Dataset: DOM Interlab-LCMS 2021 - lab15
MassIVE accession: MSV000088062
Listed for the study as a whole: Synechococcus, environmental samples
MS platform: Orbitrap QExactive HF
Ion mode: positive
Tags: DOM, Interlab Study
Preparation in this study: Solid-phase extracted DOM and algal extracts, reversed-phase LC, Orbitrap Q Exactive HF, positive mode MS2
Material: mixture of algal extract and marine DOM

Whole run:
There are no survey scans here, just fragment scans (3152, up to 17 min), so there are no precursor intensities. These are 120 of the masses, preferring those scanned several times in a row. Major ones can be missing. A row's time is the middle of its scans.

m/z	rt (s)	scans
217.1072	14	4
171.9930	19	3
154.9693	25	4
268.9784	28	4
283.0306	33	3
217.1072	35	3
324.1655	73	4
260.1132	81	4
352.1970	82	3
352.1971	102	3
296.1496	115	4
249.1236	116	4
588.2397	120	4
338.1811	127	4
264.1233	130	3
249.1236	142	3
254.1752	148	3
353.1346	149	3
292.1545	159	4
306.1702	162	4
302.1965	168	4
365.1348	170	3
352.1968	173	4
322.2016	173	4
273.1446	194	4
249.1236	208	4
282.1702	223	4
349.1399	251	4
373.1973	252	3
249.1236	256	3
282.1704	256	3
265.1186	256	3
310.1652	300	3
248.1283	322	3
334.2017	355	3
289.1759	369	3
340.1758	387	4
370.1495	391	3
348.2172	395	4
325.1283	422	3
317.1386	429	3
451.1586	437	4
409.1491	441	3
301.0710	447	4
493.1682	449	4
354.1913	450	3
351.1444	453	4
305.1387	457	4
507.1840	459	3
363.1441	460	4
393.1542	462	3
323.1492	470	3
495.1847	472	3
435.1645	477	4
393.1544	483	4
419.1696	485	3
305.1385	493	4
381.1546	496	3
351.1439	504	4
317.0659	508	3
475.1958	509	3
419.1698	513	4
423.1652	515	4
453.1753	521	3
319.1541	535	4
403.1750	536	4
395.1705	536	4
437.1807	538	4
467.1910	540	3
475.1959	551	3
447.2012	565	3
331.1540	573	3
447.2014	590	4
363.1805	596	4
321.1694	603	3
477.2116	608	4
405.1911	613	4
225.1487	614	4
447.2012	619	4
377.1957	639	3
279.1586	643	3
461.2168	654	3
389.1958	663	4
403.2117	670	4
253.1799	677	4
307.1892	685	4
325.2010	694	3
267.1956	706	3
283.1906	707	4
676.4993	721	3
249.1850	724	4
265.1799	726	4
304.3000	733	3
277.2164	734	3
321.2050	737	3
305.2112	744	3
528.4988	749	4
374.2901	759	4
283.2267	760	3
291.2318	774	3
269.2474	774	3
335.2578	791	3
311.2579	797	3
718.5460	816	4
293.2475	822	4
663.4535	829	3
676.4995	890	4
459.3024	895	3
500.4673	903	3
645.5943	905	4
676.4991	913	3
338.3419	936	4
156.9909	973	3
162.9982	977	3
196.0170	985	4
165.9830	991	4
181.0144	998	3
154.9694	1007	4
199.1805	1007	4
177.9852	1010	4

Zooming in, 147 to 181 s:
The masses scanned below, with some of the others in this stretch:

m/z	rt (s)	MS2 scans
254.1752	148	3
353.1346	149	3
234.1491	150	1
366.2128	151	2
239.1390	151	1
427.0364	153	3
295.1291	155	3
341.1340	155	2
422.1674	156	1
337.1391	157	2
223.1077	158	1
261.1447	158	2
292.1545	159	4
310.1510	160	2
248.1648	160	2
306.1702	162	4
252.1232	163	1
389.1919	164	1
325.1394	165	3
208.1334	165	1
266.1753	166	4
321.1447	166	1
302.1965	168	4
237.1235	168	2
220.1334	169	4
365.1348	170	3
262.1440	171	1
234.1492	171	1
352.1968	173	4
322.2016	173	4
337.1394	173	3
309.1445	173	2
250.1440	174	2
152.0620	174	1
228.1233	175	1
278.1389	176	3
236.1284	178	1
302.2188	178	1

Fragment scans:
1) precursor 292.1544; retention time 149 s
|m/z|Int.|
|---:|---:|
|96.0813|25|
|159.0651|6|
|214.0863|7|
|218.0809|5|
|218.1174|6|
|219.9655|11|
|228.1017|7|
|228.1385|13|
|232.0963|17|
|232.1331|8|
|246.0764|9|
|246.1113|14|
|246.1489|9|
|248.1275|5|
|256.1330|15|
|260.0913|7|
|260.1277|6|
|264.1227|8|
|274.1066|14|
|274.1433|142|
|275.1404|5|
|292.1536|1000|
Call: Likely formula C16H21NO4 ([M+H]+, ion C16H22NO4+).

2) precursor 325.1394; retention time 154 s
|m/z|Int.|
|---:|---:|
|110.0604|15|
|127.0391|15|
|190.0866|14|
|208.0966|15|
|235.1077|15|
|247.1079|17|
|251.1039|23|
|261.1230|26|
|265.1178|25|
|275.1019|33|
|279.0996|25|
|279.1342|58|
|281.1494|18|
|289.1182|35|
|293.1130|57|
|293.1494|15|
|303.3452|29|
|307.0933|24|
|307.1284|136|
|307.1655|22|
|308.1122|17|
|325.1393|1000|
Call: Likely formula C15H20N2O6 ([M+H]+, ion C15H21N2O6+).

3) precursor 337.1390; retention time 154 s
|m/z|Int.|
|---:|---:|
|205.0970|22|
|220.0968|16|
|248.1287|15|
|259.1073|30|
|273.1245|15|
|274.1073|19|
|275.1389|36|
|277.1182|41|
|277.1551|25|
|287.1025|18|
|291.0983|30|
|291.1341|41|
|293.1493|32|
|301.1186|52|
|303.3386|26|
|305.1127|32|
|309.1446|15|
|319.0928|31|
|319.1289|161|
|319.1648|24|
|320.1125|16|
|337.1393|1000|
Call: Best ion formula, uncertain: C16H21N2O6+.
Peak assignments: 337.1393: C16H21N2O6+ (precursor); 319.1289: C16H19N2O5+ loss of H2O; 309.1446: C15H21N2O5+ loss of CO; 301.1186: C16H17N2O4+ loss of 2 H2O; 291.1341: C15H19N2O4+ loss of CH2O2; 291.0983: C14H15N2O5+ loss of C2H6O; 287.1025: C15H15N2O4+; 277.1182: C14H17N2O4+ loss of C2H4O2; 275.1389: C15H19N2O3+ loss of CH2O3; 274.1073: C15H16NO4+ loss of CH5NO2; 273.1245: C15H17N2O3+ loss of CH2O2 + H2O; 248.1287: C14H18NO3+ loss of C2H3NO3; 220.0968: C12H14NO3+; 205.0970: C11H13N2O2+

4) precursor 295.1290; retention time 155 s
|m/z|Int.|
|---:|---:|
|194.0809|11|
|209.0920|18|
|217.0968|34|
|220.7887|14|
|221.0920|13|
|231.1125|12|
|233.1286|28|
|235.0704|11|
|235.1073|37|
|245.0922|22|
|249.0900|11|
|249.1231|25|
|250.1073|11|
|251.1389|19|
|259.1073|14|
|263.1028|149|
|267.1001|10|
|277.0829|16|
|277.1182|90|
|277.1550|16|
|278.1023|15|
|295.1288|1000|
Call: Likely formula C14H18N2O5 ([M+H]+, ion C14H19N2O5+).
Peak assignments: 295.1288: C14H19N2O5+ (precursor); 278.1023: C14H16NO5+ loss of NH3; 277.1182: C14H17N2O4+ loss of H2O; 263.1028: C13H15N2O4+ loss of CH4O; 251.1389: C13H19N2O3+ loss of CO2; 250.1073: C13H16NO4+ loss of CH3NO; 249.1231: C13H17N2O3+ loss of CH2O2; 245.0922: C13H13N2O3+; 233.1286: C13H17N2O2+ loss of CH2O3; 231.1125: C13H15N2O2+ loss of CH2O2 + H2O; 221.0920: C11H13N2O3+ loss of C3H6O2; 217.0968: C12H13N2O2+ loss of C2H6O3; 209.0920: C10H13N2O3+ loss of C4H6O2; 194.0809: C10H12NO3+

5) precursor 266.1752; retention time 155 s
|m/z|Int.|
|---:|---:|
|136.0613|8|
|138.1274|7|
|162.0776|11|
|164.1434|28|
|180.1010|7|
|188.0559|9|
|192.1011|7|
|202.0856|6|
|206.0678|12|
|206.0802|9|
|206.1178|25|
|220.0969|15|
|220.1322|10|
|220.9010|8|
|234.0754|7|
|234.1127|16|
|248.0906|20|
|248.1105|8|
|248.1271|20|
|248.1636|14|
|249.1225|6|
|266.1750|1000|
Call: Ion formula C15H24NO3+; adduct and structure open. A better scan would help confirm this.

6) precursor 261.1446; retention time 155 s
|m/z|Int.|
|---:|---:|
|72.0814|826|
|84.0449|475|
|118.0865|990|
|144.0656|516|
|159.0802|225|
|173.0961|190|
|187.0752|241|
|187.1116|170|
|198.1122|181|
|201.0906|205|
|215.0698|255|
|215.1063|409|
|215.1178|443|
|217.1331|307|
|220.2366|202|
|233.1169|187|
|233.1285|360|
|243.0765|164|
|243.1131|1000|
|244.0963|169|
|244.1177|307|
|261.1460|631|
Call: Likely formula C11H20N2O5 ([M+H]+, ion C11H21N2O5+).

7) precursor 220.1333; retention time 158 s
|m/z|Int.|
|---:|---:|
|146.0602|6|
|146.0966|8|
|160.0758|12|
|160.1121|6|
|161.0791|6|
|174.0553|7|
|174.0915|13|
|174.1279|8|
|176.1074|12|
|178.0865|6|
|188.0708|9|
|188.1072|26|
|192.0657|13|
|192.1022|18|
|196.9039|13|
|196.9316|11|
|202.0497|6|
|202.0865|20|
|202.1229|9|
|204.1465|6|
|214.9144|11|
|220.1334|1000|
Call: Ion formula C13H18NO2+; adduct and structure open.
Peak assignments: 220.1334: C13H18NO2+ (precursor); 202.1229: C13H16NO+ loss of H2O; 192.1022: C11H14NO2+ loss of C2H4; 188.1072: C12H14NO+ loss of CH4O; 178.0865: C10H12NO2+ loss of C3H6; 176.1074: C11H14NO+ loss of C2H4O; 174.1279: C12H16N+ loss of CH2O2; 174.0915: C11H12NO+ loss of C2H6O; 160.1121: C11H14N+ loss of C2H4O2; 160.0758: C10H10NO+ loss of C3H8O; 146.0966: C10H12N+ loss of C3H6O2; 146.0602: C9H8NO+ loss of C4H10O

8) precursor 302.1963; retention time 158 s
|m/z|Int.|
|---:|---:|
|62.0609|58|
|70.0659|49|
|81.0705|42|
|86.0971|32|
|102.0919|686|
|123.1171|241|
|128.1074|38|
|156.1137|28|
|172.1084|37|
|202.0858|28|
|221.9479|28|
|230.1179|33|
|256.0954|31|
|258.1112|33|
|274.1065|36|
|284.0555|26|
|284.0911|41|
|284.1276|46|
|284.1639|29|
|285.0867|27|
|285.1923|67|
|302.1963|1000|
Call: Likely formula C15H27NO5 ([M+H]+, ion C15H28NO5+).
Peak assignments: 302.1963: C15H28NO5+ (precursor); 128.1074: C7H14NO+; 123.1171: C9H15+; 102.0919: C5H12NO+; 86.0971: C5H12N+; 81.0705: C6H9+; 70.0659: C4H8N+; 62.0609: C2H8NO+

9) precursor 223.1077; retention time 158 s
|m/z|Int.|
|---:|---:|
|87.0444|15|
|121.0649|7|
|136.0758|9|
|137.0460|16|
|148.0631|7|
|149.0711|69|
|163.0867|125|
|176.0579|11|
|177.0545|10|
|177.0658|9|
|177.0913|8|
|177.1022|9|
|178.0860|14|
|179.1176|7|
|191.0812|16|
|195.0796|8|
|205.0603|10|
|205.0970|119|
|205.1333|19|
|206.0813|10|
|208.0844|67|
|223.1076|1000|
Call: Likely formula C11H14N2O3 ([M+H]+, ion C11H15N2O3+).
Peak assignments: 223.1076: C11H15N2O3+ (precursor); 208.0844: C10H12N2O3+•; 206.0813: C11H12NO3+ loss of NH3; 205.0970: C11H13N2O2+ loss of H2O; 191.0812: C10H11N2O2+ loss of CH4O; 179.1176: C10H15N2O+ loss of CO2; 178.0860: C10H12NO2+ loss of CH3NO; 177.1022: C10H13N2O+ loss of CH2O2; 177.0658: C9H9N2O2+ loss of C2H6O; 177.0545: C10H9O3+ loss of CH6N2; 163.0867: C9H11N2O+ loss of C2H4O2; 149.0711: C8H9N2O+ loss of C3H6O2; 136.0758: C8H10NO+ loss of C3H5NO2; 121.0649: C8H9O+; 87.0444: C4H7O2+

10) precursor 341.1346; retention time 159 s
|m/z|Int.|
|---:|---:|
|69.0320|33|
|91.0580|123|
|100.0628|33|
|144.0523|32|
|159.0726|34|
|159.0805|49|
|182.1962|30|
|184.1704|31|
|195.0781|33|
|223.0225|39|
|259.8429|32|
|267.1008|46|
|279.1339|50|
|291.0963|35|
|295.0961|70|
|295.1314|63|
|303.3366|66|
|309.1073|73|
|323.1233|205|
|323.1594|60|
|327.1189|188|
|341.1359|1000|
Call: Ion formula C15H21N2O7+; adduct and structure open. This ion alone may not settle the call.

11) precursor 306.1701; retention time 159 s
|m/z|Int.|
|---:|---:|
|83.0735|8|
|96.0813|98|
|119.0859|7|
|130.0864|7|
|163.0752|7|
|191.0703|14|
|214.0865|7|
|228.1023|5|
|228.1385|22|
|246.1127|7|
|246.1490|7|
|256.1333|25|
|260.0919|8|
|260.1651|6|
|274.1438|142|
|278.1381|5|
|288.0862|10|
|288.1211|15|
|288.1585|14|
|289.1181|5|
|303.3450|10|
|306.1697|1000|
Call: Likely formula C17H23NO4 ([M+H]+, ion C17H24NO4+).
Possible structures for C17H23NO4 [M+H]+ (probability): COC1CC=C2CCN3CCCC4(O)COC(=O)C=C4C23C1, p=19%; not listed, p=81%
Peak assignments: 306.1697: C17H24NO4+ (precursor); 274.1438: C16H20NO3+ loss of CH4O; 260.1651: C16H22NO2+ loss of CH2O2; 256.1333: C16H18NO2+; 246.1490: C15H20NO2+ loss of C2H4O2; 246.1127: C14H16NO3+ loss of C3H8O; 228.1385: C15H18NO+ loss of C2H6O3; 191.0703: C11H11O3+; 163.0752: C10H11O2+; 130.0864: C6H12NO2+; 119.0859: C9H11+; 96.0813: C6H10N+

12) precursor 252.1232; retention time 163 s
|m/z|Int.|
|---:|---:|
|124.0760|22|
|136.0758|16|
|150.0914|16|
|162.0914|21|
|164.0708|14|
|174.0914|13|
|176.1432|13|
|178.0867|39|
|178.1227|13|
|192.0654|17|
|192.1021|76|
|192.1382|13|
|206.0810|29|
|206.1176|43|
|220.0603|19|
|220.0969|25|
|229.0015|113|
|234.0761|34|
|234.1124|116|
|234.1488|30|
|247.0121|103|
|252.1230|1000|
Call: Likely formula C13H17NO4 ([M+H]+, ion C13H18NO4+).
Peak assignments: 252.1230: C13H18NO4+ (precursor); 234.1124: C13H16NO3+ loss of H2O; 220.0969: C12H14NO3+ loss of CH4O; 206.1176: C12H16NO2+ loss of CH2O2; 206.0810: C11H12NO3+ loss of C2H6O; 192.1021: C11H14NO2+ loss of C2H4O2; 192.0654: C10H10NO3+ loss of C3H8O; 178.1227: C11H16NO+ loss of C2H2O3; 178.0867: C10H12NO2+ loss of C3H6O2; 174.0914: C11H12NO+ loss of C2H6O3; 164.0708: C9H10NO2+ loss of C4H8O2; 162.0914: C10H12NO+ loss of C3H6O3; 150.0914: C9H12NO+; 136.0758: C8H10NO+; 124.0760: C7H10NO+

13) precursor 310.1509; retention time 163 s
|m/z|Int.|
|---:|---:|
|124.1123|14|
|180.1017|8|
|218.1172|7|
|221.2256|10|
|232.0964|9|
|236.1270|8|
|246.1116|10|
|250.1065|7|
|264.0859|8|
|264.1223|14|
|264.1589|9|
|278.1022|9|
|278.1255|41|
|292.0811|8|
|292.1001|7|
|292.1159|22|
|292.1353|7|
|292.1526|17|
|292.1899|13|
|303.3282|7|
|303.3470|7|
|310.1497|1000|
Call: Precursor loses CH4O to 278.1255. Fragments with one fitting formula: 124.1123 C8H14N+.

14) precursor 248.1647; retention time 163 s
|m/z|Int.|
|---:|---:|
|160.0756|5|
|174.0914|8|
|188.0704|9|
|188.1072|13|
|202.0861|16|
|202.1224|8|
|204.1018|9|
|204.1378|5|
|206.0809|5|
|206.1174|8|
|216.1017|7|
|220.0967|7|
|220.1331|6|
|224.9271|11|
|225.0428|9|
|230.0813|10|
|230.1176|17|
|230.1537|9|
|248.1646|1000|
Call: Ion formula C15H22NO2+; adduct and structure open. This ion alone may not settle the call.

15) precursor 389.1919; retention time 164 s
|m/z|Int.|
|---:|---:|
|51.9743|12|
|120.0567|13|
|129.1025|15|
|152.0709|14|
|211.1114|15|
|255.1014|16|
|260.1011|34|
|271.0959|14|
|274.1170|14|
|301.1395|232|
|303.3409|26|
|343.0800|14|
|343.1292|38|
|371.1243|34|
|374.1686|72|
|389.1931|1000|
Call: Fragments with one fitting formula: 152.0709 C8H10NO2+, 129.1025 C6H13N2O+.

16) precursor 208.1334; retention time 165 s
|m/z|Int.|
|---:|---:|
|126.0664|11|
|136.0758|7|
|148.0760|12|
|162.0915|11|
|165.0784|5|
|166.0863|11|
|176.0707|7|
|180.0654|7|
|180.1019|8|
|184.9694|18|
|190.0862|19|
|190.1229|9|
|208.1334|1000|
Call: Best ion formula, uncertain: C12H18NO2+. The call may need more than this one scan.
Peak assignments: 208.1334: C12H18NO2+ (precursor); 190.1229: C12H16NO+ loss of H2O; 180.1019: C10H14NO2+ loss of C2H4; 166.0863: C9H12NO2+ loss of C3H6; 165.0784: C9H11NO2+•; 162.0915: C10H12NO+ loss of C2H6O; 148.0760: C9H10NO+ loss of C3H8O; 136.0758: C8H10NO+ loss of C4H8O

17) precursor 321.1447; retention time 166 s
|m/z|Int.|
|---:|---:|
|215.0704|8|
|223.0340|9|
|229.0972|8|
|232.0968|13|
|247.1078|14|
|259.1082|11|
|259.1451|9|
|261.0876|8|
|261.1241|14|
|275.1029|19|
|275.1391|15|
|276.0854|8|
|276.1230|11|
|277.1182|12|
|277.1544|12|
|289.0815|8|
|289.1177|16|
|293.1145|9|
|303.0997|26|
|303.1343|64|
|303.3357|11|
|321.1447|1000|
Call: Likely formula C16H20N2O5 ([M+H]+, ion C16H21N2O5+).
Peak assignments: 321.1447: C16H21N2O5+ (precursor); 303.1343: C16H19N2O4+ loss of H2O; 293.1145: C14H17N2O5+ loss of C2H4; 277.1182: C14H17N2O4+ loss of C2H4O; 276.1230: C15H18NO4+ loss of CH3NO; 275.1391: C15H19N2O3+ loss of CH2O2; 275.1029: C14H15N2O4+ loss of C2H6O; 261.1241: C14H17N2O3+ loss of C2H4O2; 261.0876: C13H13N2O4+ loss of C3H8O; 259.1451: C15H19N2O2+ loss of CH2O3; 259.1082: C14H15N2O3+ loss of C2H6O2; 247.1078: C13H15N2O3+ loss of C3H6O2; 232.0968: C13H14NO3+ loss of C3H7NO2; 229.0972: C13H13N2O2+ loss of C3H8O3; 215.0704: C13H11O3+

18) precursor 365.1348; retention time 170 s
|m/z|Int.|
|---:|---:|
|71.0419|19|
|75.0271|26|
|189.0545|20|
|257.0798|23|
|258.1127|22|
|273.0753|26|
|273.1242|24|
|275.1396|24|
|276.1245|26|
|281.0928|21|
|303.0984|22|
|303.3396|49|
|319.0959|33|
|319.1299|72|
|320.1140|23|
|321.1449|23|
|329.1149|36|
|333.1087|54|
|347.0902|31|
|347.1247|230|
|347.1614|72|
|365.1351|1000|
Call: Ion formula C17H21N2O7+; adduct and structure open.
Peak assignments: 365.1351: C17H21N2O7+ (precursor); 347.1247: C17H19N2O6+ loss of H2O; 333.1087: C16H17N2O6+ loss of CH4O; 329.1149: C17H17N2O5+ loss of 2 H2O; 321.1449: C16H21N2O5+ loss of CO2; 320.1140: C16H18NO6+ loss of CH3NO; 319.1299: C16H19N2O5+ loss of CH2O2; 303.0984: C15H15N2O5+ loss of C2H6O2; 281.0928: C16H13N2O3+; 276.1245: C15H18NO4+ loss of C2H3NO3; 275.1396: C15H19N2O3+ loss of C2H2O4; 273.1242: C15H17N2O3+ loss of C2H4O4; 258.1127: C15H16NO3+; 189.0545: C11H9O3+

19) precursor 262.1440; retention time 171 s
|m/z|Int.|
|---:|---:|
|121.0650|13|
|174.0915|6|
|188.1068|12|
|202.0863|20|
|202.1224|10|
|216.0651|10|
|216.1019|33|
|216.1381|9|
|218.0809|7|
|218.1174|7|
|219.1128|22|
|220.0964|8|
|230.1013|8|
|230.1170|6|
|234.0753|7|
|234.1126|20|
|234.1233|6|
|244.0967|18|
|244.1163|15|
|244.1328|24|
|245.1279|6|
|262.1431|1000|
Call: Ion formula C15H20NO3+; adduct and structure open.
Peak assignments: 262.1431: C15H20NO3+ (precursor); 234.1126: C13H16NO3+ loss of C2H4; 218.1174: C13H16NO2+ loss of C2H4O; 218.0809: C12H12NO3+ loss of C3H8; 216.1381: C14H18NO+ loss of CH2O2; 216.1019: C13H14NO2+ loss of C2H6O; 202.1224: C13H16NO+ loss of C2H4O2; 202.0863: C12H12NO2+ loss of C3H8O; 188.1068: C12H14NO+ loss of C3H6O2; 174.0915: C11H12NO+ loss of C4H8O2; 121.0650: C8H9O+

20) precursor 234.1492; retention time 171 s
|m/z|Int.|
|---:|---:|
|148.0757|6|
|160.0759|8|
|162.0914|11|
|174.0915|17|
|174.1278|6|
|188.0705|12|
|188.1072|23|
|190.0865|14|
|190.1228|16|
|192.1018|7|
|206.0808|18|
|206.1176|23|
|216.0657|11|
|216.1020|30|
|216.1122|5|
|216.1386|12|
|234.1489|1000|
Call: Ion formula C14H20NO2+; adduct and structure open.
Peak assignments: 234.1489: C14H20NO2+ (precursor); 216.1386: C14H18NO+ loss of H2O; 206.1176: C12H16NO2+ loss of C2H4; 192.1018: C11H14NO2+ loss of C3H6; 190.1228: C12H16NO+ loss of C2H4O; 190.0865: C11H12NO2+ loss of C3H8; 188.1072: C12H14NO+ loss of C2H6O; 174.1278: C12H16N+ loss of C2H4O2; 174.0915: C11H12NO+ loss of C3H8O; 162.0914: C10H12NO+ loss of C4H8O; 160.0759: C10H10NO+ loss of C4H10O; 148.0757: C9H10NO+ loss of C5H10O

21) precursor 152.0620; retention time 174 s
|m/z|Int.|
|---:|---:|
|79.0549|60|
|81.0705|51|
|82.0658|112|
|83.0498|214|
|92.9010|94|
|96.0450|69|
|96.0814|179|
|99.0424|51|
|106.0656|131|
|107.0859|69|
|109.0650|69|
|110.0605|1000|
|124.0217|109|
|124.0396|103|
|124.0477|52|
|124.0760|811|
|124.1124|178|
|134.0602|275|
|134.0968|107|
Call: No confident match or formula.

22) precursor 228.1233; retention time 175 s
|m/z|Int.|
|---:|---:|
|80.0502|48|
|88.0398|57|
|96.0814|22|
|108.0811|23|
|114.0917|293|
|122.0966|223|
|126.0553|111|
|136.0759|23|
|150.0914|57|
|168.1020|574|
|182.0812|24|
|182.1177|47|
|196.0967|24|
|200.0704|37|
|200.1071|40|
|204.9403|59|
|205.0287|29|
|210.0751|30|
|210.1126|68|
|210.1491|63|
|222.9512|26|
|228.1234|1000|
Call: Likely formula C11H17NO4 ([M+H]+, ion C11H18NO4+).
Peak assignments: 228.1234: C11H18NO4+ (precursor); 210.1126: C11H16NO3+ loss of H2O; 196.0967: C10H14NO3+ loss of CH4O; 182.1177: C10H16NO2+ loss of CH2O2; 182.0812: C9H12NO3+ loss of C2H6O; 168.1020: C9H14NO2+ loss of C2H4O2; 150.0914: C9H12NO+ loss of C2H6O3; 136.0759: C8H10NO+ loss of C3H8O3; 126.0553: C6H8NO2+; 122.0966: C8H12N+; 114.0917: C6H12NO+; 108.0811: C7H10N+; 88.0398: C3H6NO2+; 80.0502: C5H6N+

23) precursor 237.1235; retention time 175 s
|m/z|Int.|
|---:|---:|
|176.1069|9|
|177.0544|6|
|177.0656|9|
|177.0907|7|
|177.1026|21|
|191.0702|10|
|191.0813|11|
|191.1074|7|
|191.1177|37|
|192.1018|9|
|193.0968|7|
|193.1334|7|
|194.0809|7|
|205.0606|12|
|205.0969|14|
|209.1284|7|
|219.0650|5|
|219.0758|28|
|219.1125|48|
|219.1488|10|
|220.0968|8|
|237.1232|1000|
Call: Ion formula C12H17N2O3+; adduct and structure open.
Peak assignments: 237.1232: C12H17N2O3+ (precursor); 220.0968: C12H14NO3+ loss of NH3; 219.1125: C12H15N2O2+ loss of H2O; 209.1284: C11H17N2O2+ loss of CO; 205.0969: C11H13N2O2+ loss of CH4O; 194.0809: C10H12NO3+ loss of C2H5N; 193.1334: C11H17N2O+ loss of CO2; 193.0968: C10H13N2O2+ loss of C2H4O; 192.1018: C11H14NO2+ loss of CH3NO; 191.1177: C11H15N2O+ loss of CH2O2; 191.0813: C10H11N2O2+ loss of C2H6O; 191.0702: C11H11O3+ loss of CH6N2; 177.1026: C10H13N2O+ loss of C2H4O2; 177.0907: C11H13O2+ loss of CH4N2O; 177.0656: C9H9N2O2+ loss of C3H8O; 177.0544: C10H9O3+ loss of C2H8N2; 176.1069: C11H14NO+ loss of CH3NO2

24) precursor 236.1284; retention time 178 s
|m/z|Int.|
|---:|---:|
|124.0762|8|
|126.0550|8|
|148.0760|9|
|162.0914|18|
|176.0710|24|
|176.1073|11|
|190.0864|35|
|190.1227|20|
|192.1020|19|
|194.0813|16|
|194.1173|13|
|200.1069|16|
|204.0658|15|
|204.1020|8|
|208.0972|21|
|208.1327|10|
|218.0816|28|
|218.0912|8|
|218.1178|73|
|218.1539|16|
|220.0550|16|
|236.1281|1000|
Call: Ion formula C13H18NO3+; adduct and structure open.
Peak assignments: 236.1281: C13H18NO3+ (precursor); 218.1178: C13H16NO2+ loss of H2O; 208.0972: C11H14NO3+ loss of C2H4; 204.1020: C12H14NO2+ loss of CH4O; 200.1069: C13H14NO+ loss of 2 H2O; 194.1173: C11H16NO2+ loss of C2H2O; 194.0813: C10H12NO3+ loss of C3H6; 192.1020: C11H14NO2+ loss of C2H4O; 190.1227: C12H16NO+ loss of CH2O2; 190.0864: C11H12NO2+ loss of C2H6O; 176.1073: C11H14NO+ loss of C2H4O2; 176.0710: C10H10NO2+ loss of C3H8O; 162.0914: C10H12NO+ loss of C3H6O2; 148.0760: C9H10NO+ loss of C4H8O2; 126.0550: C6H8NO2+; 124.0762: C7H10NO+

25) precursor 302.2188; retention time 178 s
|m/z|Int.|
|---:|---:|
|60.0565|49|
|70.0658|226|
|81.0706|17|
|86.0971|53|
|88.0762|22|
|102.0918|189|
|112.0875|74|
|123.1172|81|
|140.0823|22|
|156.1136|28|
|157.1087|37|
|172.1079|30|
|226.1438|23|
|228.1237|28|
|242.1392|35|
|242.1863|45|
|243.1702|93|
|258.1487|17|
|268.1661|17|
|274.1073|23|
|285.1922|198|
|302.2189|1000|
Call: Likely formula C13H27N5O3 ([M+H]+, ion C13H28N5O3+). Likely class: Carboxylic acids and derivatives.
Peak assignments: 302.2189: C13H28N5O3+ (precursor); 285.1922: C13H25N4O3+ loss of NH3; 243.1702: C12H23N2O3+ loss of CH5N3; 242.1863: C12H24N3O2+ loss of CH4N2O; 172.1079: C7H14N3O2+; 157.1087: C6H13N4O+; 156.1136: C7H14N3O+; 140.0823: C6H10N3O+; 123.1172: C9H15+; 112.0875: C5H10N3+; 102.0918: C5H12NO+; 88.0762: C4H10NO+; 86.0971: C5H12N+; 81.0706: C6H9+; 70.0658: C4H8N+

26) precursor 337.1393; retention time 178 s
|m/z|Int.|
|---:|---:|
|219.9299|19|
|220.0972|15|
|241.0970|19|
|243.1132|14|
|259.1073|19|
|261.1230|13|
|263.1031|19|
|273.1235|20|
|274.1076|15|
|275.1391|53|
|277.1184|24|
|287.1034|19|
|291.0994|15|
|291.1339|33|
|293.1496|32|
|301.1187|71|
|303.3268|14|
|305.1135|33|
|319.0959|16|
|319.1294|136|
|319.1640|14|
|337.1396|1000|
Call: Best ion formula, uncertain: C16H21N2O6+.
Peak assignments: 337.1396: C16H21N2O6+ (precursor); 319.1294: C16H19N2O5+ loss of H2O; 305.1135: C15H17N2O5+ loss of CH4O; 301.1187: C16H17N2O4+ loss of 2 H2O; 293.1496: C15H21N2O4+ loss of CO2; 291.1339: C15H19N2O4+ loss of CH2O2; 287.1034: C15H15N2O4+; 277.1184: C14H17N2O4+ loss of C2H4O2; 275.1391: C15H19N2O3+ loss of CH2O3; 274.1076: C15H16NO4+ loss of CH5NO2; 273.1235: C15H17N2O3+ loss of CH2O2 + H2O; 263.1031: C13H15N2O4+ loss of C3H6O2; 243.1132: C14H15N2O2+ loss of C2H6O4; 241.0970: C14H13N2O2+; 220.0972: C12H14NO3+

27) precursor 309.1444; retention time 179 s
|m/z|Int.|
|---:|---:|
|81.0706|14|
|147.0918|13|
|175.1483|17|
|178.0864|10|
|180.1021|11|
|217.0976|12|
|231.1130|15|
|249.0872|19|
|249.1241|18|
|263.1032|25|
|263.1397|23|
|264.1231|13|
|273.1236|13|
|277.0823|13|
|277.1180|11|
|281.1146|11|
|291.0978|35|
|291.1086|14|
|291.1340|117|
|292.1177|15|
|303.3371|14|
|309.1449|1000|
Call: Likely formula C15H20N2O5 ([M+H]+, ion C15H21N2O5+).
Peak assignments: 309.1449: C15H21N2O5+ (precursor); 291.1340: C15H19N2O4+ loss of H2O; 281.1146: C13H17N2O5+ loss of C2H4; 273.1236: C15H17N2O3+ loss of 2 H2O; 264.1231: C14H18NO4+ loss of CH3NO; 263.1397: C14H19N2O3+ loss of CH2O2; 263.1032: C13H15N2O4+ loss of C2H6O; 249.1241: C13H17N2O3+ loss of C2H4O2; 249.0872: C12H13N2O4+ loss of C3H8O; 231.1130: C13H15N2O2+ loss of C2H6O3; 217.0976: C12H13N2O2+ loss of C3H8O3; 180.1021: C10H14NO2+; 178.0864: C10H12NO2+; 175.1483: C13H19+; 147.0918: C9H11N2+; 81.0706: C6H9+

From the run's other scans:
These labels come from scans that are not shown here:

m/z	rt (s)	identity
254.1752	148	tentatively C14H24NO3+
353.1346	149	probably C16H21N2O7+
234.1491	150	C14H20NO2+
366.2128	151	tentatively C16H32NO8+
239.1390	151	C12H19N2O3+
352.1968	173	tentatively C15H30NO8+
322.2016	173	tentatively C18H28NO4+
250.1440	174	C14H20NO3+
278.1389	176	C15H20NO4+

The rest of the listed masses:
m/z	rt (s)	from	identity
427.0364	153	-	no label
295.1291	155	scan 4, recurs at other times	probably C14H18N2O5 [M+H]+ (perhaps background, or a peak's tail)
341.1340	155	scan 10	probably C15H21N2O7+
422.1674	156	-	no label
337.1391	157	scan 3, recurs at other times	tentatively C16H21N2O6+ (perhaps background, or a peak's tail)
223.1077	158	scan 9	probably C11H14N2O3 [M+H]+
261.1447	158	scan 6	probably C11H20N2O5 [M+H]+
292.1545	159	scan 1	probably C16H21NO4 [M+H]+
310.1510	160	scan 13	no label
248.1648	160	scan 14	probably C15H22NO2+
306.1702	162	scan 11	probably C17H23NO4 [M+H]+
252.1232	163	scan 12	probably C13H17NO4 [M+H]+
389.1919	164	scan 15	no label
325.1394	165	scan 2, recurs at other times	probably C15H20N2O6 [M+H]+ (perhaps background, or a peak's tail)
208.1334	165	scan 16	tentatively C12H18NO2+
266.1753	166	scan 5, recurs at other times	probably C15H24NO3+ (perhaps background, or a peak's tail)
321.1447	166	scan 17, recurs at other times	probably C16H20N2O5 [M+H]+ (perhaps background, or a peak's tail)
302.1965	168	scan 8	probably C15H27NO5 [M+H]+
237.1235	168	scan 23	C12H17N2O3+
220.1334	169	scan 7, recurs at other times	C13H18NO2+ (perhaps background, or a peak's tail)
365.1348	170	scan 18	C17H21N2O7+
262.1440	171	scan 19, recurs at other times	C15H20NO3+ (perhaps background, or a peak's tail)
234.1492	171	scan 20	C14H20NO2+
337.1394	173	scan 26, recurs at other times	tentatively C16H21N2O6+ (perhaps background, or a peak's tail)
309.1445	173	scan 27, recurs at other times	probably C15H20N2O5 [M+H]+ (perhaps background, or a peak's tail)
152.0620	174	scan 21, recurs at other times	no label (perhaps background, or a peak's tail)
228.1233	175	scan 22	probably C11H17NO4 [M+H]+
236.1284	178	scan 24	C13H18NO3+
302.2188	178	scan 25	probably C13H27N5O3 [M+H]+